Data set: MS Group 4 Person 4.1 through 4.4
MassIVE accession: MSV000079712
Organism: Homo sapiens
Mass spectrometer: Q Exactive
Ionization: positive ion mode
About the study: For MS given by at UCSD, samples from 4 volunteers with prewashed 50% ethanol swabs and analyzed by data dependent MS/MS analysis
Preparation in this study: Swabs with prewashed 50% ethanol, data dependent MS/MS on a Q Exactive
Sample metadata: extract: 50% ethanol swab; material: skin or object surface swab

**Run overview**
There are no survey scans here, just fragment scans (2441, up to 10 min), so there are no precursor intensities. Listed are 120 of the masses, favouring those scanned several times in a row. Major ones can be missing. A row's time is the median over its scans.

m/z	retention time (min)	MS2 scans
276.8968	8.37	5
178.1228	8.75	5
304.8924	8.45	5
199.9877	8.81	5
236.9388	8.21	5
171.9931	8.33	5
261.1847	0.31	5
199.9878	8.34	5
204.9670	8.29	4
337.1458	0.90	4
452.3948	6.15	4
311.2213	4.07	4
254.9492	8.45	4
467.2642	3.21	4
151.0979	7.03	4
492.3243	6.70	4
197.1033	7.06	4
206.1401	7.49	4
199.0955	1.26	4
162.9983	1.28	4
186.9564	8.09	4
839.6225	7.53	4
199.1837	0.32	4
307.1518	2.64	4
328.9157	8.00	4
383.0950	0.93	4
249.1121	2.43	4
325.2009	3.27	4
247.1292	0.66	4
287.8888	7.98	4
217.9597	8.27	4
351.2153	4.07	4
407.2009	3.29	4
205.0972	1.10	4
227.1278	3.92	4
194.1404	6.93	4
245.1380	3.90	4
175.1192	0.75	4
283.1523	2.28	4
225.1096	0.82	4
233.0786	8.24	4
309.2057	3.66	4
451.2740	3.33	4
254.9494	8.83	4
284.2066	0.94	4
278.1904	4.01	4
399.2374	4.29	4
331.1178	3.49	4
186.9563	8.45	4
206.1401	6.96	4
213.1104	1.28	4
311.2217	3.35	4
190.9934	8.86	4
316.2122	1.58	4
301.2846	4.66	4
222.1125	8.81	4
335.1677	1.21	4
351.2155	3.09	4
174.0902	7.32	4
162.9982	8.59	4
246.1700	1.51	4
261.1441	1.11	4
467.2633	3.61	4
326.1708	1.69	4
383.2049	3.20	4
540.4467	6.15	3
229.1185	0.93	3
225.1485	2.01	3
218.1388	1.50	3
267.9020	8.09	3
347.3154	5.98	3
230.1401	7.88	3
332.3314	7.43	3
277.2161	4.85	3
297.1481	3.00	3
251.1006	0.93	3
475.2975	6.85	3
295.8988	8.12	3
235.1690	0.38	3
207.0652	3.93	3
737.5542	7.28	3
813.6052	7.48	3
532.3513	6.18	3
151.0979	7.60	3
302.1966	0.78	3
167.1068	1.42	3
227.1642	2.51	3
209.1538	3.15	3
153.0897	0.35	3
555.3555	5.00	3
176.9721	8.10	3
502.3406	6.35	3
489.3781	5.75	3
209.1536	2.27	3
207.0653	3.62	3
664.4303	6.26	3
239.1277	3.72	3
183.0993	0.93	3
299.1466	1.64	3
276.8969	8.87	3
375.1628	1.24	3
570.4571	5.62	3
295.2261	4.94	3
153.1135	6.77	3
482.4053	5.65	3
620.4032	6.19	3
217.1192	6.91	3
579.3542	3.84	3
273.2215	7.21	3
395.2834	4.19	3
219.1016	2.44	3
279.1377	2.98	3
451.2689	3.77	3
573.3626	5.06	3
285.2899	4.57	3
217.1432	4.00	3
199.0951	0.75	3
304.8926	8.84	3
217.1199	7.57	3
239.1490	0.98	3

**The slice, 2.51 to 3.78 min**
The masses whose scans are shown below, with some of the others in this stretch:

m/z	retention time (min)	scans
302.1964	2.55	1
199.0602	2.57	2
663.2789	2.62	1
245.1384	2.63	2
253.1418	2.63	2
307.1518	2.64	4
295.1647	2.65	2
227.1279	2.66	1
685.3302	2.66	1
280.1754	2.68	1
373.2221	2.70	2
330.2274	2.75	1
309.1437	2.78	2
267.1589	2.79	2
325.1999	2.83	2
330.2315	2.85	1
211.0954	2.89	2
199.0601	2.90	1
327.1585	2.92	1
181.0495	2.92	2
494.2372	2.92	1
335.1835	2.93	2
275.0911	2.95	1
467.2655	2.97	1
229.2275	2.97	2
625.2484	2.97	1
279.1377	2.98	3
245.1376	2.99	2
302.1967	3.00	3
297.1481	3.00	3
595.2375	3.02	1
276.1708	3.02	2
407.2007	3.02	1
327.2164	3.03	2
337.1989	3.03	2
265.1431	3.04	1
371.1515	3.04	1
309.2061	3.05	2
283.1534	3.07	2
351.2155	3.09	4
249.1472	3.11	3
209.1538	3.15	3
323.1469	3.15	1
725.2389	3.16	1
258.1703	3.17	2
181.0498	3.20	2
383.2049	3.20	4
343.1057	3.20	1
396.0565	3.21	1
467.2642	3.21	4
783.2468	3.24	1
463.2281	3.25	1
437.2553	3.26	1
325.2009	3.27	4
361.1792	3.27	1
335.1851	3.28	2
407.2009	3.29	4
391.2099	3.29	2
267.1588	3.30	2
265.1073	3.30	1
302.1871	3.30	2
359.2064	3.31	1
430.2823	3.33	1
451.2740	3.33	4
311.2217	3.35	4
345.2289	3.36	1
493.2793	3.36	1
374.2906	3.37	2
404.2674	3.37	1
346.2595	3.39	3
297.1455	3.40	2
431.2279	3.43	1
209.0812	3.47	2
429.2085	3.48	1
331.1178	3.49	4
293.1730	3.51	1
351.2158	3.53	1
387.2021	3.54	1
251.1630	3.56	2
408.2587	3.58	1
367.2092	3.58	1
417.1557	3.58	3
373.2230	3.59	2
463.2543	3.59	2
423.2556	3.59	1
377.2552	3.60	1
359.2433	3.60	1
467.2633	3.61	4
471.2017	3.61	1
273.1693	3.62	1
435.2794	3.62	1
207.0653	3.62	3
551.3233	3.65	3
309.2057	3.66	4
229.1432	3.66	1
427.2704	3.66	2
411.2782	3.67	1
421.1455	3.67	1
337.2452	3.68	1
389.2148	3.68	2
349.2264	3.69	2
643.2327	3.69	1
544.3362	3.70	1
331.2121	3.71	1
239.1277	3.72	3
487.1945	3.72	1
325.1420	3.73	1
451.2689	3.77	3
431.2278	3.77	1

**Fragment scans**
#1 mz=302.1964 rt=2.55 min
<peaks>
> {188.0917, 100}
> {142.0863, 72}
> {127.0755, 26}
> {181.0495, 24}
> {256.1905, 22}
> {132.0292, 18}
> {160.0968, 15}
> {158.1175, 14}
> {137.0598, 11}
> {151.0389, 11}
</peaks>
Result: Likely formula C15H27NO5 ([M+H]+, ion C15H28NO5+). Estimated probability 0.94. Class: Carboxylic acids and derivatives.
Peak assignments: 256.1905 = C14H26NO3+ loss of CH2O2; 188.0917 = C8H14NO4+; 160.0968 = C7H14NO3+; 158.1175 = C8H16NO2+; 151.0389 = C8H7O3+; 142.0863 = C7H12NO2+; 137.0598 = C8H9O2+; 132.0292 = C4H6NO4+; 127.0755 = C7H11O2+

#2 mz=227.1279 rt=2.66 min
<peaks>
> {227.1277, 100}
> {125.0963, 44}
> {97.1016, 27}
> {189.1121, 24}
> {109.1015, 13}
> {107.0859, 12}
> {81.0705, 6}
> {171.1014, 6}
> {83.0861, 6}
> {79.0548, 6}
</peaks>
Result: The ion is C12H19O4+. Estimated probability 1.00.
Peak assignments: 227.1277 = C12H19O4+ precursor; 189.1121 = C9H17O4+ loss of C3H2; 171.1014 = C9H15O3+ loss of C3H4O; 125.0963 = C8H13O+; 109.1015 = C8H13+; 107.0859 = C8H11+; 97.1016 = C7H13+; 83.0861 = C6H11+; 81.0705 = C6H9+; 79.0548 = C6H7+

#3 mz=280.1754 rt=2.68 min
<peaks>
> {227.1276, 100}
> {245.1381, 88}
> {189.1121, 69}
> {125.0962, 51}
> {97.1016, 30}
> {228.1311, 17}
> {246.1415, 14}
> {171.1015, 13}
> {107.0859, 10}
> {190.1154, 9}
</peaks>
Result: Likely formula C12H22O6 ([M+NH4]+, ion C12H26NO6+). Estimated probability 0.99.
Peak assignments: 245.1381 = C12H21O5+ loss of H2O + NH3; 227.1276 = C12H19O4+ loss of 2 H2O + NH3; 189.1121 = C9H17O4+ loss of C3H9NO2; 171.1015 = C9H15O3+; 125.0962 = C8H13O+; 107.0859 = C8H11+; 97.1016 = C7H13+

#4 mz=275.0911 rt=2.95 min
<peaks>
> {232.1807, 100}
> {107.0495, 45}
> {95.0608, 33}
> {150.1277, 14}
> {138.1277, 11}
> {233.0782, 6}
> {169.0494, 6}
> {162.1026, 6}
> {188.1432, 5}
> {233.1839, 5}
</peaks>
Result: The ion is C15H15O5+. Much of the strong signal is not assigned to this ion.

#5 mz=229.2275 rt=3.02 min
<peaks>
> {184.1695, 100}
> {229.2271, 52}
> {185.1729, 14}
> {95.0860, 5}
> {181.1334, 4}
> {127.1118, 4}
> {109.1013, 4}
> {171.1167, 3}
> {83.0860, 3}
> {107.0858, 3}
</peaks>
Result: [M+H]+ of C13H28N2O; best candidate, uncertain: N-[3-(dimethylamino)propyl]octanamide, CCCCCCCC(=O)NCCCN(C)C. Estimated probability 0.69.
Peak assignments: 229.2271 = C13H29N2O+ precursor; 184.1695 = C11H22NO+ loss of C2H7N; 127.1118 = C8H15O+; 95.0860 = C7H11+
Structure candidates for C13H28N2O [M+H]+, most likely first: N-[3-(dimethylamino)propyl]octanamide, CCCCCCCC(=O)NCCCN(C)C 69%; something else 31%

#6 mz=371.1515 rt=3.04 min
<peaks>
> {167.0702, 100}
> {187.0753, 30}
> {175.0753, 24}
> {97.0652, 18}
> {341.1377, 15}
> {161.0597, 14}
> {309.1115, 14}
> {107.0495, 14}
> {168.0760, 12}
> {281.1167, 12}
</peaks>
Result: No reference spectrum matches. Formula: undetermined. Low-mass fragments fit 107.0495 C7H7O+, 97.0652 C6H9O+.

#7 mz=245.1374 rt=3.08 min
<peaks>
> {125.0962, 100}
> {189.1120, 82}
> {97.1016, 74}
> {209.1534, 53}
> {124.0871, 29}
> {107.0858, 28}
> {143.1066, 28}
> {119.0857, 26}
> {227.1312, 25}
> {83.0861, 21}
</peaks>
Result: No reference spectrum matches. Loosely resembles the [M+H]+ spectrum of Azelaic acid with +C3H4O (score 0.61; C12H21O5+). Formula: undetermined. Low-mass fragments fit 125.0962 C8H13O+, 124.0871 C6H10N3+, 119.0857 C9H11+, 107.0858 C8H11+, 97.1016 C7H13+, 83.0861 C6H11+.

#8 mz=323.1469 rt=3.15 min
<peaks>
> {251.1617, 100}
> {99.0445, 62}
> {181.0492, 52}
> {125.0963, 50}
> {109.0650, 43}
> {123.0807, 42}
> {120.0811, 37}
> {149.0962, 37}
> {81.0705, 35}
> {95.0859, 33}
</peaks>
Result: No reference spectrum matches. Formula: undetermined. Low-mass fragments fit 149.0962 C10H13O+, 125.0963 C8H13O+, 123.0807 C8H11O+, 120.0811 C8H10N+, 109.0650 C7H9O+, 99.0445 C5H7O2+, 95.0859 C7H11+, 81.0705 C6H9+.

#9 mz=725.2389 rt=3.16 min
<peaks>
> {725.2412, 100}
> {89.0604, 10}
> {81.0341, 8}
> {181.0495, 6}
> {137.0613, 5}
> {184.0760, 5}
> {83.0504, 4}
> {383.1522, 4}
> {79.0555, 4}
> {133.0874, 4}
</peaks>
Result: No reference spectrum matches. Formula: undetermined. Low-mass fragments fit 89.0604 C4H9O2+, 81.0341 C5H5O+.

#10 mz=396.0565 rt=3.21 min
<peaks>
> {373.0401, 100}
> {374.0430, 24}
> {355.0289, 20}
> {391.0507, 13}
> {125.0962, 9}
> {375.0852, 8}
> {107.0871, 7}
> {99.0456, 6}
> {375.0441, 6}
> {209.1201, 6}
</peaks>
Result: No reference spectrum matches. Formula: undetermined. Low-mass fragments fit 125.0962 C8H13O+.

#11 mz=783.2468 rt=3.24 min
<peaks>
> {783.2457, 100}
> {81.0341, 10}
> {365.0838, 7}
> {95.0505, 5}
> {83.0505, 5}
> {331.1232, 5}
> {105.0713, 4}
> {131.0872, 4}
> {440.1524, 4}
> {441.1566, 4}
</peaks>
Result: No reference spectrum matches. Formula: undetermined. Low-mass fragments fit 81.0341 C5H5O+.

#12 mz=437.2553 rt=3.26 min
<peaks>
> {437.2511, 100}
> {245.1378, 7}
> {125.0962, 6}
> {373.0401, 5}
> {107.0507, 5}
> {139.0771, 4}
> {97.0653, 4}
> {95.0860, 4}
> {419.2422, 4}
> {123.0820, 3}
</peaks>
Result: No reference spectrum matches. Formula: undetermined. Low-mass fragments fit 125.0962 C8H13O+, 97.0653 C6H9O+, 95.0860 C7H11+.

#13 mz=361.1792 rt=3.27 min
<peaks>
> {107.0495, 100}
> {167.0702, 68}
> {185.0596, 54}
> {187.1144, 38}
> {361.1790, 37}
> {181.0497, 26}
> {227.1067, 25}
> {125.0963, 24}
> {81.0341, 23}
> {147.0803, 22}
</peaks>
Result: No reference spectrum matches. Formula candidates: C16H29N2O5S+ 0.38. Low-mass fragments fit 125.0963 C8H13O+, 107.0495 C7H7O+, 81.0341 C5H5O+.

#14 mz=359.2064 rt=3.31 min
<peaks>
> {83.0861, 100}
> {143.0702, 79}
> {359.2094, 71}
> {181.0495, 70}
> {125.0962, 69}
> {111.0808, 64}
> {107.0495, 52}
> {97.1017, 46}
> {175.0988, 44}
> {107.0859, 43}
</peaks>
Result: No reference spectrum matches. Formula: undetermined. Low-mass fragments fit 125.0962 C8H13O+, 111.0808 C7H11O+, 107.0859 C8H11+, 107.0495 C7H7O+, 97.1017 C7H13+, 83.0861 C6H11+.

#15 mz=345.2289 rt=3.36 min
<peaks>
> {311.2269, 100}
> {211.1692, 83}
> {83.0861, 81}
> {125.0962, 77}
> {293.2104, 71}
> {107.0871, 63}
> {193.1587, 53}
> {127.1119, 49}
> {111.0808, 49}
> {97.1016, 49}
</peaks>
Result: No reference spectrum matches. Formula: undetermined. Low-mass fragments fit 127.1119 C8H15O+, 125.0962 C8H13O+, 111.0808 C7H11O+, 97.1016 C7H13+, 83.0861 C6H11+.

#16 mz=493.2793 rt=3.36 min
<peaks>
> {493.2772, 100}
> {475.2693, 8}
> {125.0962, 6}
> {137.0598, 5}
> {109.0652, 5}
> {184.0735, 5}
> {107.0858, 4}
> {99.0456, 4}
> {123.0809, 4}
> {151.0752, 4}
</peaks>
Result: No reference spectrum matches. Formula: undetermined. Neutral losses: H2O to 475.2693. Low-mass fragments fit 123.0809 C8H11O+, 109.0652 C7H9O+, 107.0858 C8H11+.

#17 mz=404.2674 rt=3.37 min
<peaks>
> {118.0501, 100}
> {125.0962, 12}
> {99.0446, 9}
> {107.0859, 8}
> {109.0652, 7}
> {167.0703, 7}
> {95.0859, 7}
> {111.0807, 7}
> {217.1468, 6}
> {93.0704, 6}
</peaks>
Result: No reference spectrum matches. Formula: undetermined. Low-mass fragments fit 125.0962 C8H13O+, 118.0501 C4H8NO3+, 111.0807 C7H11O+, 109.0652 C7H9O+, 107.0859 C8H11+, 99.0446 C5H7O2+, 95.0859 C7H11+, 93.0704 C7H9+.

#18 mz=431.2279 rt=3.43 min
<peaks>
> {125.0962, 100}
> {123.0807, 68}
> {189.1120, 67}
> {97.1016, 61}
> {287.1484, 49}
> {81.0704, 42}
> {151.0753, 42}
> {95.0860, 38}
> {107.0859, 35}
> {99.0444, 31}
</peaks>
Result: Tentative composition C21H35O9+.
Peak assignments: 287.1484 = C14H23O6+; 189.1120 = C9H17O4+; 151.0753 = C9H11O2+; 125.0962 = C8H13O+; 123.0807 = C8H11O+; 107.0859 = C8H11+; 99.0444 = C5H7O2+; 97.1016 = C7H13+; 95.0860 = C7H11+; 81.0704 = C6H9+

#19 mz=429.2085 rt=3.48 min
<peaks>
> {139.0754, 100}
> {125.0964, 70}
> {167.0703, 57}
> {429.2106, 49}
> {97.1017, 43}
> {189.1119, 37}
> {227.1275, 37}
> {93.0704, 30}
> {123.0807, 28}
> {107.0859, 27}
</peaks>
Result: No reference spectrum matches. Formula candidates: C16H33N2O11+ 0.40; C25H33O4S+ 0.19; C19H34NaO9+ 0.16. Low-mass fragments fit 125.0964 C8H13O+, 123.0807 C8H11O+, 107.0859 C8H11+, 97.1017 C7H13+, 93.0704 C7H9+.

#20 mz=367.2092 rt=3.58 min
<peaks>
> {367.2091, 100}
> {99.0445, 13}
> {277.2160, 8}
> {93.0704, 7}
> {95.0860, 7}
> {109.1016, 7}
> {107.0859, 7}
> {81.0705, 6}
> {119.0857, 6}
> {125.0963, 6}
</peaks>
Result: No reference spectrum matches. Formula: undetermined. Low-mass fragments fit 125.0963 C8H13O+, 119.0857 C9H11+, 109.1016 C8H13+, 107.0859 C8H11+, 99.0445 C5H7O2+, 95.0860 C7H11+, 93.0704 C7H9+, 81.0705 C6H9+.

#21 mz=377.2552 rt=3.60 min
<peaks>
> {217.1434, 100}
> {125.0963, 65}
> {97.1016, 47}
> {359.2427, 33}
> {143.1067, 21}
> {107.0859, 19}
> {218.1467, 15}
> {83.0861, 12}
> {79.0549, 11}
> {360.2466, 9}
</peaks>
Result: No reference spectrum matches. Formula candidates: C19H37O7+ 0.73; C20H33N4O3+ 0.18. Top candidate: [M+H]+ of C19H36O7. If C19H37O7+: assigned ions: 359.2427 C19H35O6+, 217.1434 C11H21O4+, 143.1067 C8H15O2+, 125.0963 C8H13O+, 107.0859 C8H11+, 97.1016 C7H13+, 83.0861 C6H11+, 79.0549 C6H7+.

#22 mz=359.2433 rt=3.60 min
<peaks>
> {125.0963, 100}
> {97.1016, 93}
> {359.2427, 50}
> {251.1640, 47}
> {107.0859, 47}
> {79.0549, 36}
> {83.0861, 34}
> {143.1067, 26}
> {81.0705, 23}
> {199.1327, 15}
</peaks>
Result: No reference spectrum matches. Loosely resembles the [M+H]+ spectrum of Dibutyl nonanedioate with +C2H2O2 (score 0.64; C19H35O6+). Formula candidates: C19H35O6+ 0.76. Top candidate: [M+H]+ of C19H34O6. If C19H35O6+: fragment formulas: 199.1327 C11H19O3+, 143.1067 C8H15O2+, 125.0963 C8H13O+, 107.0859 C8H11+, 97.1016 C7H13+, 83.0861 C6H11+, 81.0705 C6H9+, 79.0549 C6H7+.

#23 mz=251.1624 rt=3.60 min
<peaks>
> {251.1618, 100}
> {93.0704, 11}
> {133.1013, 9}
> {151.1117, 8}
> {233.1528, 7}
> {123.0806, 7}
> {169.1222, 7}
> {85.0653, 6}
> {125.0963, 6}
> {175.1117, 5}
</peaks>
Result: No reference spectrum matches. Formula candidates: C13H24NaO3+ 0.13. Neutral losses: H2O to 233.1528. Low-mass fragments fit 133.1013 C10H13+, 125.0963 C8H13O+, 123.0806 C8H11O+, 85.0653 C5H9O+.

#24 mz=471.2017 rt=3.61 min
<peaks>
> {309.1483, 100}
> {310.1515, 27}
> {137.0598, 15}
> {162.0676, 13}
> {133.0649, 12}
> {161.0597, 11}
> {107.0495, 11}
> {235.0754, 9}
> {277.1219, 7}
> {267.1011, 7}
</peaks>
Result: Tentative composition C26H31O8+. Estimated probability 0.75.
Peak assignments: 309.1483 = C20H21O3+; 277.1219 = C19H17O2+; 267.1011 = C17H15O3+; 235.0754 = C16H11O2+; 162.0676 = C10H10O2+•; 161.0597 = C10H9O2+; 137.0598 = C8H9O2+; 133.0649 = C9H9O+; 107.0495 = C7H7O+

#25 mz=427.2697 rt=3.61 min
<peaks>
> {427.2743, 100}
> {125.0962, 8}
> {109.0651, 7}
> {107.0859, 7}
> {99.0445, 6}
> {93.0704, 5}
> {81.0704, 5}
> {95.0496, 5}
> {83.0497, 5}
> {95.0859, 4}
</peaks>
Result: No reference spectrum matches. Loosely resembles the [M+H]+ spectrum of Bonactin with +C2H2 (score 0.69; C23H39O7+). Formula candidates: C23H39O7+ 0.79; C24H35N4O3+ 0.21. If C23H39O7+: fragments: 125.0962 C8H13O+, 109.0651 C7H9O+, 107.0859 C8H11+, 99.0445 C5H7O2+, 95.0859 C7H11+, 95.0496 C6H7O+, 93.0704 C7H9+, 83.0497 C5H7O+, 81.0704 C6H9+.

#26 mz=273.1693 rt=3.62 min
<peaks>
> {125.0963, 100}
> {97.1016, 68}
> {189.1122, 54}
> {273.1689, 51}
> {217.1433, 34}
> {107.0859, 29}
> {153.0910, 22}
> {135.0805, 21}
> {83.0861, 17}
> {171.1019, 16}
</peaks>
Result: Likely formula C14H24O5 ([M+H]+, ion C14H25O5+). Estimated probability 0.85.
Peak assignments: 273.1689 = C14H25O5+ precursor; 217.1433 = C11H21O4+ loss of C3H4O; 189.1122 = C9H17O4+ loss of C5H8O; 171.1019 = C9H15O3+; 153.0910 = C9H13O2+; 135.0805 = C9H11O+; 125.0963 = C8H13O+; 107.0859 = C8H11+; 97.1016 = C7H13+; 83.0861 = C6H11+

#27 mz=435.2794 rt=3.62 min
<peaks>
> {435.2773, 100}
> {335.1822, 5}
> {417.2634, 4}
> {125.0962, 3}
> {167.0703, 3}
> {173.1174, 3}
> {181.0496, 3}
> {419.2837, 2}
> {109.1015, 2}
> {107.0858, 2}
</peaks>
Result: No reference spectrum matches. Formula: undetermined. Low-mass fragments fit 109.1015 C8H13+, 107.0858 C8H11+.

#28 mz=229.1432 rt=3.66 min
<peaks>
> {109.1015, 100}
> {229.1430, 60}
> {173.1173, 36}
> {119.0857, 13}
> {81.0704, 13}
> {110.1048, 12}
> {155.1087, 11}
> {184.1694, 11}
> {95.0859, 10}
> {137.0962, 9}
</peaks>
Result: Likely formula C12H20O4 ([M+H]+, ion C12H21O4+). Estimated probability 0.89.
Peak assignments: 229.1430 = C12H21O4+ precursor; 173.1173 = C9H17O3+ loss of C3H4O; 137.0962 = C9H13O+ loss of C3H8O3; 119.0857 = C9H11+; 109.1015 = C8H13+; 95.0859 = C7H11+; 81.0704 = C6H9+

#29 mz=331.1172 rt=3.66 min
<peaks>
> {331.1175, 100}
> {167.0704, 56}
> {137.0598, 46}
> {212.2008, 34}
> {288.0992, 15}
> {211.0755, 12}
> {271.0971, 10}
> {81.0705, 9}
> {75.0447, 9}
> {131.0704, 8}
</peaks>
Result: Likely formula C18H18O6 ([M+H]+, ion C18H19O6+). Estimated probability 0.76.
Peak assignments: 331.1175 = C18H19O6+ precursor; 288.0992 = C16H16O5+•; 271.0971 = C16H15O4+ loss of C2H4O2; 211.0755 = C14H11O2+; 167.0704 = C9H11O3+; 137.0598 = C8H9O2+; 131.0704 = C6H11O3+; 81.0705 = C6H9+; 75.0447 = C3H7O2+

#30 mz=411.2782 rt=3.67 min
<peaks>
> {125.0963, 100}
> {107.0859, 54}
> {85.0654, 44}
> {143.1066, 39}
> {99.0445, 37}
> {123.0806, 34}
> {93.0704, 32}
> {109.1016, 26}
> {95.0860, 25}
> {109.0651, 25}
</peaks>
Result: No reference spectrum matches. Formula: undetermined. Low-mass fragments fit 125.0963 C8H13O+, 123.0806 C8H11O+, 109.1016 C8H13+, 109.0651 C7H9O+, 107.0859 C8H11+, 99.0445 C5H7O2+, 95.0860 C7H11+, 93.0704 C7H9+, 85.0654 C5H9O+.

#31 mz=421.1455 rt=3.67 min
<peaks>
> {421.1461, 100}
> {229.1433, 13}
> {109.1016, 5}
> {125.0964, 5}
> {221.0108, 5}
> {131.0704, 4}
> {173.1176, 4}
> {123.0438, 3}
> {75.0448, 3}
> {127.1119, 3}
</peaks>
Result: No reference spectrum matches. Formula candidates: C16H25N2O11+ 0.58. Top candidate: [M+H]+ of C16H24N2O11. If C16H25N2O11+: fragments: 229.1433 C12H21O4+, 173.1176 C9H17O3+, 131.0704 C6H11O3+, 127.1119 C8H15O+, 125.0964 C8H13O+, 123.0438 C7H7O2+, 109.1016 C8H13+, 75.0448 C3H7O2+.

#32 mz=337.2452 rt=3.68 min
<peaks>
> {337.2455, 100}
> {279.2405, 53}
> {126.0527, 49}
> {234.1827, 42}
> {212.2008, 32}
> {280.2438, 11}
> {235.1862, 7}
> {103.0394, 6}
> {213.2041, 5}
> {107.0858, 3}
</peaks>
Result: [M+Na]+ of C17H34N2O3; best candidate, uncertain: 2-[3-(decanoylamino)propyl-dimethylazaniumyl]acetate, CCCCCCCCCC(=O)NCCC[N+](C)(C)CC(=O)[O-]. A better scan would help confirm this. Estimated probability 0.63.
Peak assignments: 337.2455 = C17H34N2NaO3+ precursor; 279.2405 = C15H32N2NaO+ loss of C2H2O2; 234.1827 = C13H25NNaO+; 212.2008 = C13H26NO+; 126.0527 = C4H9NNaO2+; 107.0858 = C8H11+; 103.0394 = C4H7O3+
Structure candidates for C17H34N2O3 [M+Na]+, most likely first: 2-[3-(decanoylamino)propyl-dimethylazaniumyl]acetate, CCCCCCCCCC(=O)NCCC[N+](C)(C)CC(=O)[O-] 63%; something else 37%

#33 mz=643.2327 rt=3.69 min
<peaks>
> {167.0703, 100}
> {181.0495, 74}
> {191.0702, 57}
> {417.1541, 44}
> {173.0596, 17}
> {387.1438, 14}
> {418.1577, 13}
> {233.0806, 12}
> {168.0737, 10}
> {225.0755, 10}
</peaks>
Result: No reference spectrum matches. Formula: undetermined.

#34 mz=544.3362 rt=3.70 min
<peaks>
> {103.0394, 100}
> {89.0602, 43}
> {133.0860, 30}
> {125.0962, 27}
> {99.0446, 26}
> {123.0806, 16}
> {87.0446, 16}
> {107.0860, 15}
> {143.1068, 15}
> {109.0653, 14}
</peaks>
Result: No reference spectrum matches. Formula candidates: C26H52NNaO7P+ 0.12. Low-mass fragments fit 133.0860 C6H13O3+, 125.0962 C8H13O+, 123.0806 C8H11O+, 109.0653 C7H9O+, 107.0860 C8H11+, 103.0394 C4H7O3+, 99.0446 C5H7O2+, 89.0602 C4H9O2+, 87.0446 C4H7O2+.

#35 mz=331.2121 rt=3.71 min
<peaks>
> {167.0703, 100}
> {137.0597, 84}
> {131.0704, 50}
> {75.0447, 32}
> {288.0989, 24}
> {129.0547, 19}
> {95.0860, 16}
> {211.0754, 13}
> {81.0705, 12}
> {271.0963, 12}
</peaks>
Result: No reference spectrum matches. Formula candidates: C17H31O6+ 0.58. Top candidate: [M+H]+ of C17H30O6. If C17H31O6+: peaks explained: 167.0703 C9H11O3+, 137.0597 C8H9O2+, 131.0704 C6H11O3+, 129.0547 C6H9O3+, 95.0860 C7H11+, 81.0705 C6H9+, 75.0447 C3H7O2+.

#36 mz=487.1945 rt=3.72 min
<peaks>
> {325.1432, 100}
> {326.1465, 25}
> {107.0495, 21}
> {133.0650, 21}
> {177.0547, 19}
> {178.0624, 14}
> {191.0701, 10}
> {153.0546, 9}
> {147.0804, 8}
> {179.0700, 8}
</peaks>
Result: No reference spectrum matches. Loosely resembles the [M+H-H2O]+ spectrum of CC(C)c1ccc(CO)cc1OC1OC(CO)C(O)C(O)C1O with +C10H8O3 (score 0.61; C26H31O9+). Formula: undetermined. Neutral losses: C6H10O5 to 325.1432. Low-mass fragments fit 107.0495 C7H7O+.

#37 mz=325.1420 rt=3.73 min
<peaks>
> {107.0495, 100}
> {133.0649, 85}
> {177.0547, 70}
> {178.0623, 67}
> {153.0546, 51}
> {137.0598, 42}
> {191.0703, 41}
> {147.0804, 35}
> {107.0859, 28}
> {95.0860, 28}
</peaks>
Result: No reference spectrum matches. Formula candidates: C20H21O4+ 0.28; C13H26O7P+ 0.12. Low-mass fragments fit 107.0859 C8H11+, 107.0495 C7H7O+, 95.0860 C7H11+.

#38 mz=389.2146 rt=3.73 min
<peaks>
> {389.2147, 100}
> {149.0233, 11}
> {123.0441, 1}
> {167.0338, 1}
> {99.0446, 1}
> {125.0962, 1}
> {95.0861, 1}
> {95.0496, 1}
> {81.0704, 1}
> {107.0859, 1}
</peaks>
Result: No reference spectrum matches. Formula candidates: C17H34NaO8+ 0.49. Low-mass fragments fit 107.0859 C8H11+, 99.0446 C5H7O2+, 95.0861 C7H11+, 95.0496 C6H7O+, 81.0704 C6H9+.

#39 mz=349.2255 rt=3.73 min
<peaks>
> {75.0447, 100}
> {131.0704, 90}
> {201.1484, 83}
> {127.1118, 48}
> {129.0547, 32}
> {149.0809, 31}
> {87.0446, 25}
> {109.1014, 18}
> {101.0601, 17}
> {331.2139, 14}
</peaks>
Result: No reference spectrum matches. Formula: undetermined. Low-mass fragments fit 127.1118 C8H15O+, 109.1014 C8H13+, 101.0601 C5H9O2+, 87.0446 C4H7O2+, 75.0447 C3H7O2+.

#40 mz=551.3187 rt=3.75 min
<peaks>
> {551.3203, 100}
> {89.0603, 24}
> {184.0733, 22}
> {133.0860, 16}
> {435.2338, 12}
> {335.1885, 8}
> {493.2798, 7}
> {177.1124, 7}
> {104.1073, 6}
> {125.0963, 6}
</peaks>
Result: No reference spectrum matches. Formula: undetermined. Low-mass fragments fit 125.0963 C8H13O+, 104.1073 C5H14NO+, 89.0603 C4H9O2+.

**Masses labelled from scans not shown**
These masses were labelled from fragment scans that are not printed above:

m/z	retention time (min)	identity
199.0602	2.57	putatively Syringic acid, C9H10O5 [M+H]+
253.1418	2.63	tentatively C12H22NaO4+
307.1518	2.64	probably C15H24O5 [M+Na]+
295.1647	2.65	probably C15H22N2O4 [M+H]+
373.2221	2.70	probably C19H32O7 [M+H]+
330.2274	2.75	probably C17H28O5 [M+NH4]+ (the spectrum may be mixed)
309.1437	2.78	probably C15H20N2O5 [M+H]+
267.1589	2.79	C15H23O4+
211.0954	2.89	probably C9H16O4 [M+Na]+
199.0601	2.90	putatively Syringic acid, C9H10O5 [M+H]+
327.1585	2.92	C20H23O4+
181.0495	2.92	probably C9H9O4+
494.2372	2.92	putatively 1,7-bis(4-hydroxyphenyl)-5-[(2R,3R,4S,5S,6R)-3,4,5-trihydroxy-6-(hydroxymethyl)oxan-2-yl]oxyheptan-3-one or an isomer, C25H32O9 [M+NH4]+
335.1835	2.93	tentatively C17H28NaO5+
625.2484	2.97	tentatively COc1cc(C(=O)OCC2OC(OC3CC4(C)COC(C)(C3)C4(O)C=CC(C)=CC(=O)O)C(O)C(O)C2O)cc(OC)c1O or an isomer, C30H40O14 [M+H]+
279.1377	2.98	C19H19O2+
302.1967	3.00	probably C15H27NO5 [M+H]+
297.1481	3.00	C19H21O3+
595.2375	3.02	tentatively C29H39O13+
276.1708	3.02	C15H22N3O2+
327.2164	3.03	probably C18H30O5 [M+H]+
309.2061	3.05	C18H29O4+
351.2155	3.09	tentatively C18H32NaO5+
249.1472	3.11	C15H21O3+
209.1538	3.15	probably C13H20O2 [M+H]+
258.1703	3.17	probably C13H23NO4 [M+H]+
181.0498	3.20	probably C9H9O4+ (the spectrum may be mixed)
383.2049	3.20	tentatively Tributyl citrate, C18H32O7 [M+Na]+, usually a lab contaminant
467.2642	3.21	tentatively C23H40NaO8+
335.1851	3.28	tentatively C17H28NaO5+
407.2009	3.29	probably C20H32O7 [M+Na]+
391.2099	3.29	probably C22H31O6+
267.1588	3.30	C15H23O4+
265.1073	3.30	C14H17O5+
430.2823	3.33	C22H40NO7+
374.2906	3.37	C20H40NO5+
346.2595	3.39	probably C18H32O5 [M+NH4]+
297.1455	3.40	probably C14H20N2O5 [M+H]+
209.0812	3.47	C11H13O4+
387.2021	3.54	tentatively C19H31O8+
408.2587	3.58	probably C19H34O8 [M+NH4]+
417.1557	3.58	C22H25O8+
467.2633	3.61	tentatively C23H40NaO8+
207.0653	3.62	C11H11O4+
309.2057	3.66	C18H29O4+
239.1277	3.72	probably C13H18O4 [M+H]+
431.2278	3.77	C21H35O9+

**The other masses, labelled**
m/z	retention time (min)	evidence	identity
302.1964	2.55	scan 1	probably C15H27NO5 [M+H]+
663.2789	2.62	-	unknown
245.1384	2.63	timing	probably [M+H-H2O]+ of the molecule that gives 280.1754 (C12H22O6)
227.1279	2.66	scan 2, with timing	probably [M+H-2H2O]+ of the molecule that gives 280.1754 (C12H22O6)
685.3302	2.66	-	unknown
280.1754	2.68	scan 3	probably C12H22O6 [M+NH4]+
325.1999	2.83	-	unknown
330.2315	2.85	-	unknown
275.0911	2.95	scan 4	probably C15H15O5+ (the spectrum may be mixed)
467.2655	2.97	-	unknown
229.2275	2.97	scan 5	tentatively N-[3-(dimethylamino)propyl]octanamide, C13H28N2O [M+H]+, usually a lab contaminant
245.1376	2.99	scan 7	unknown
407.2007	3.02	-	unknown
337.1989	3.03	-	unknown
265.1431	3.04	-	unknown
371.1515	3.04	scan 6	unknown
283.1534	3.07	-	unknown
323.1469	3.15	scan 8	unknown
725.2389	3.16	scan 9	unknown
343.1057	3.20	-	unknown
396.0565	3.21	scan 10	unknown
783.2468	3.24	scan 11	unknown
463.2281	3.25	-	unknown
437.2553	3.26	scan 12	unknown
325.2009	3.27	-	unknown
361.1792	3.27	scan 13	unknown
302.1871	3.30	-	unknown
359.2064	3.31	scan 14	unknown
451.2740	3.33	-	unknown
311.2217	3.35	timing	probably [M+H-H2O]+ of the molecule that gives 346.2595 (C18H32O5)
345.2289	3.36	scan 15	unknown
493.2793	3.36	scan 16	unknown
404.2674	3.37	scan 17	unknown
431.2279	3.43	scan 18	tentatively C21H35O9+
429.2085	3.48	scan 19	unknown
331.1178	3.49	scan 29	probably C18H18O6 [M+H]+
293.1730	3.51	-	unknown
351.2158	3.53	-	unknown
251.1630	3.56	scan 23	unknown
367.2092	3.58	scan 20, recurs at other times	unknown (perhaps background, or a peak's tail)
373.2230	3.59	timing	probably [M+H-H2O]+ of the molecule that gives 408.2587 (C19H34O8)
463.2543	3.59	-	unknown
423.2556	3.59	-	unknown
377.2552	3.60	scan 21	unknown
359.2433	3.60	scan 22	unknown
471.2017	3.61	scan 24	tentatively C26H31O8+
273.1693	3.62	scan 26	probably C14H24O5 [M+H]+
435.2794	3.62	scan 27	unknown
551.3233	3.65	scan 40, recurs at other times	unknown (perhaps background, or a peak's tail)
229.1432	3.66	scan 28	probably C12H20O4 [M+H]+
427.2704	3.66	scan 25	unknown
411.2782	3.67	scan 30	unknown
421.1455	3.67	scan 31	unknown
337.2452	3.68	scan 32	tentatively 2-[3-(decanoylamino)propyl-dimethylazaniumyl]acetate, C17H34N2O3 [M+Na]+, usually a lab contaminant
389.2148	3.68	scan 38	unknown
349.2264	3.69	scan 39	unknown
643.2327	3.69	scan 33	unknown
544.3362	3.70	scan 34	unknown
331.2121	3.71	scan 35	unknown
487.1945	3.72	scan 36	unknown
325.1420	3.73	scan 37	unknown
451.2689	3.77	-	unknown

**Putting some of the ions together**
- At 2.68 min, 3 masses probably come from one molecule, C12H22O6: 280.1754 [M+NH4]+, 245.1384 [M+H-H2O]+ and 227.1279 [M+H-2H2O]+.
- At 3.39 min, 2 masses probably come from one molecule, C18H32O5: 346.2595 [M+NH4]+ and 311.2217 [M+H-H2O]+.
- At 3.58 min, 2 masses probably come from one molecule, C19H34O8: 408.2587 [M+NH4]+ and 373.2230 [M+H-H2O]+.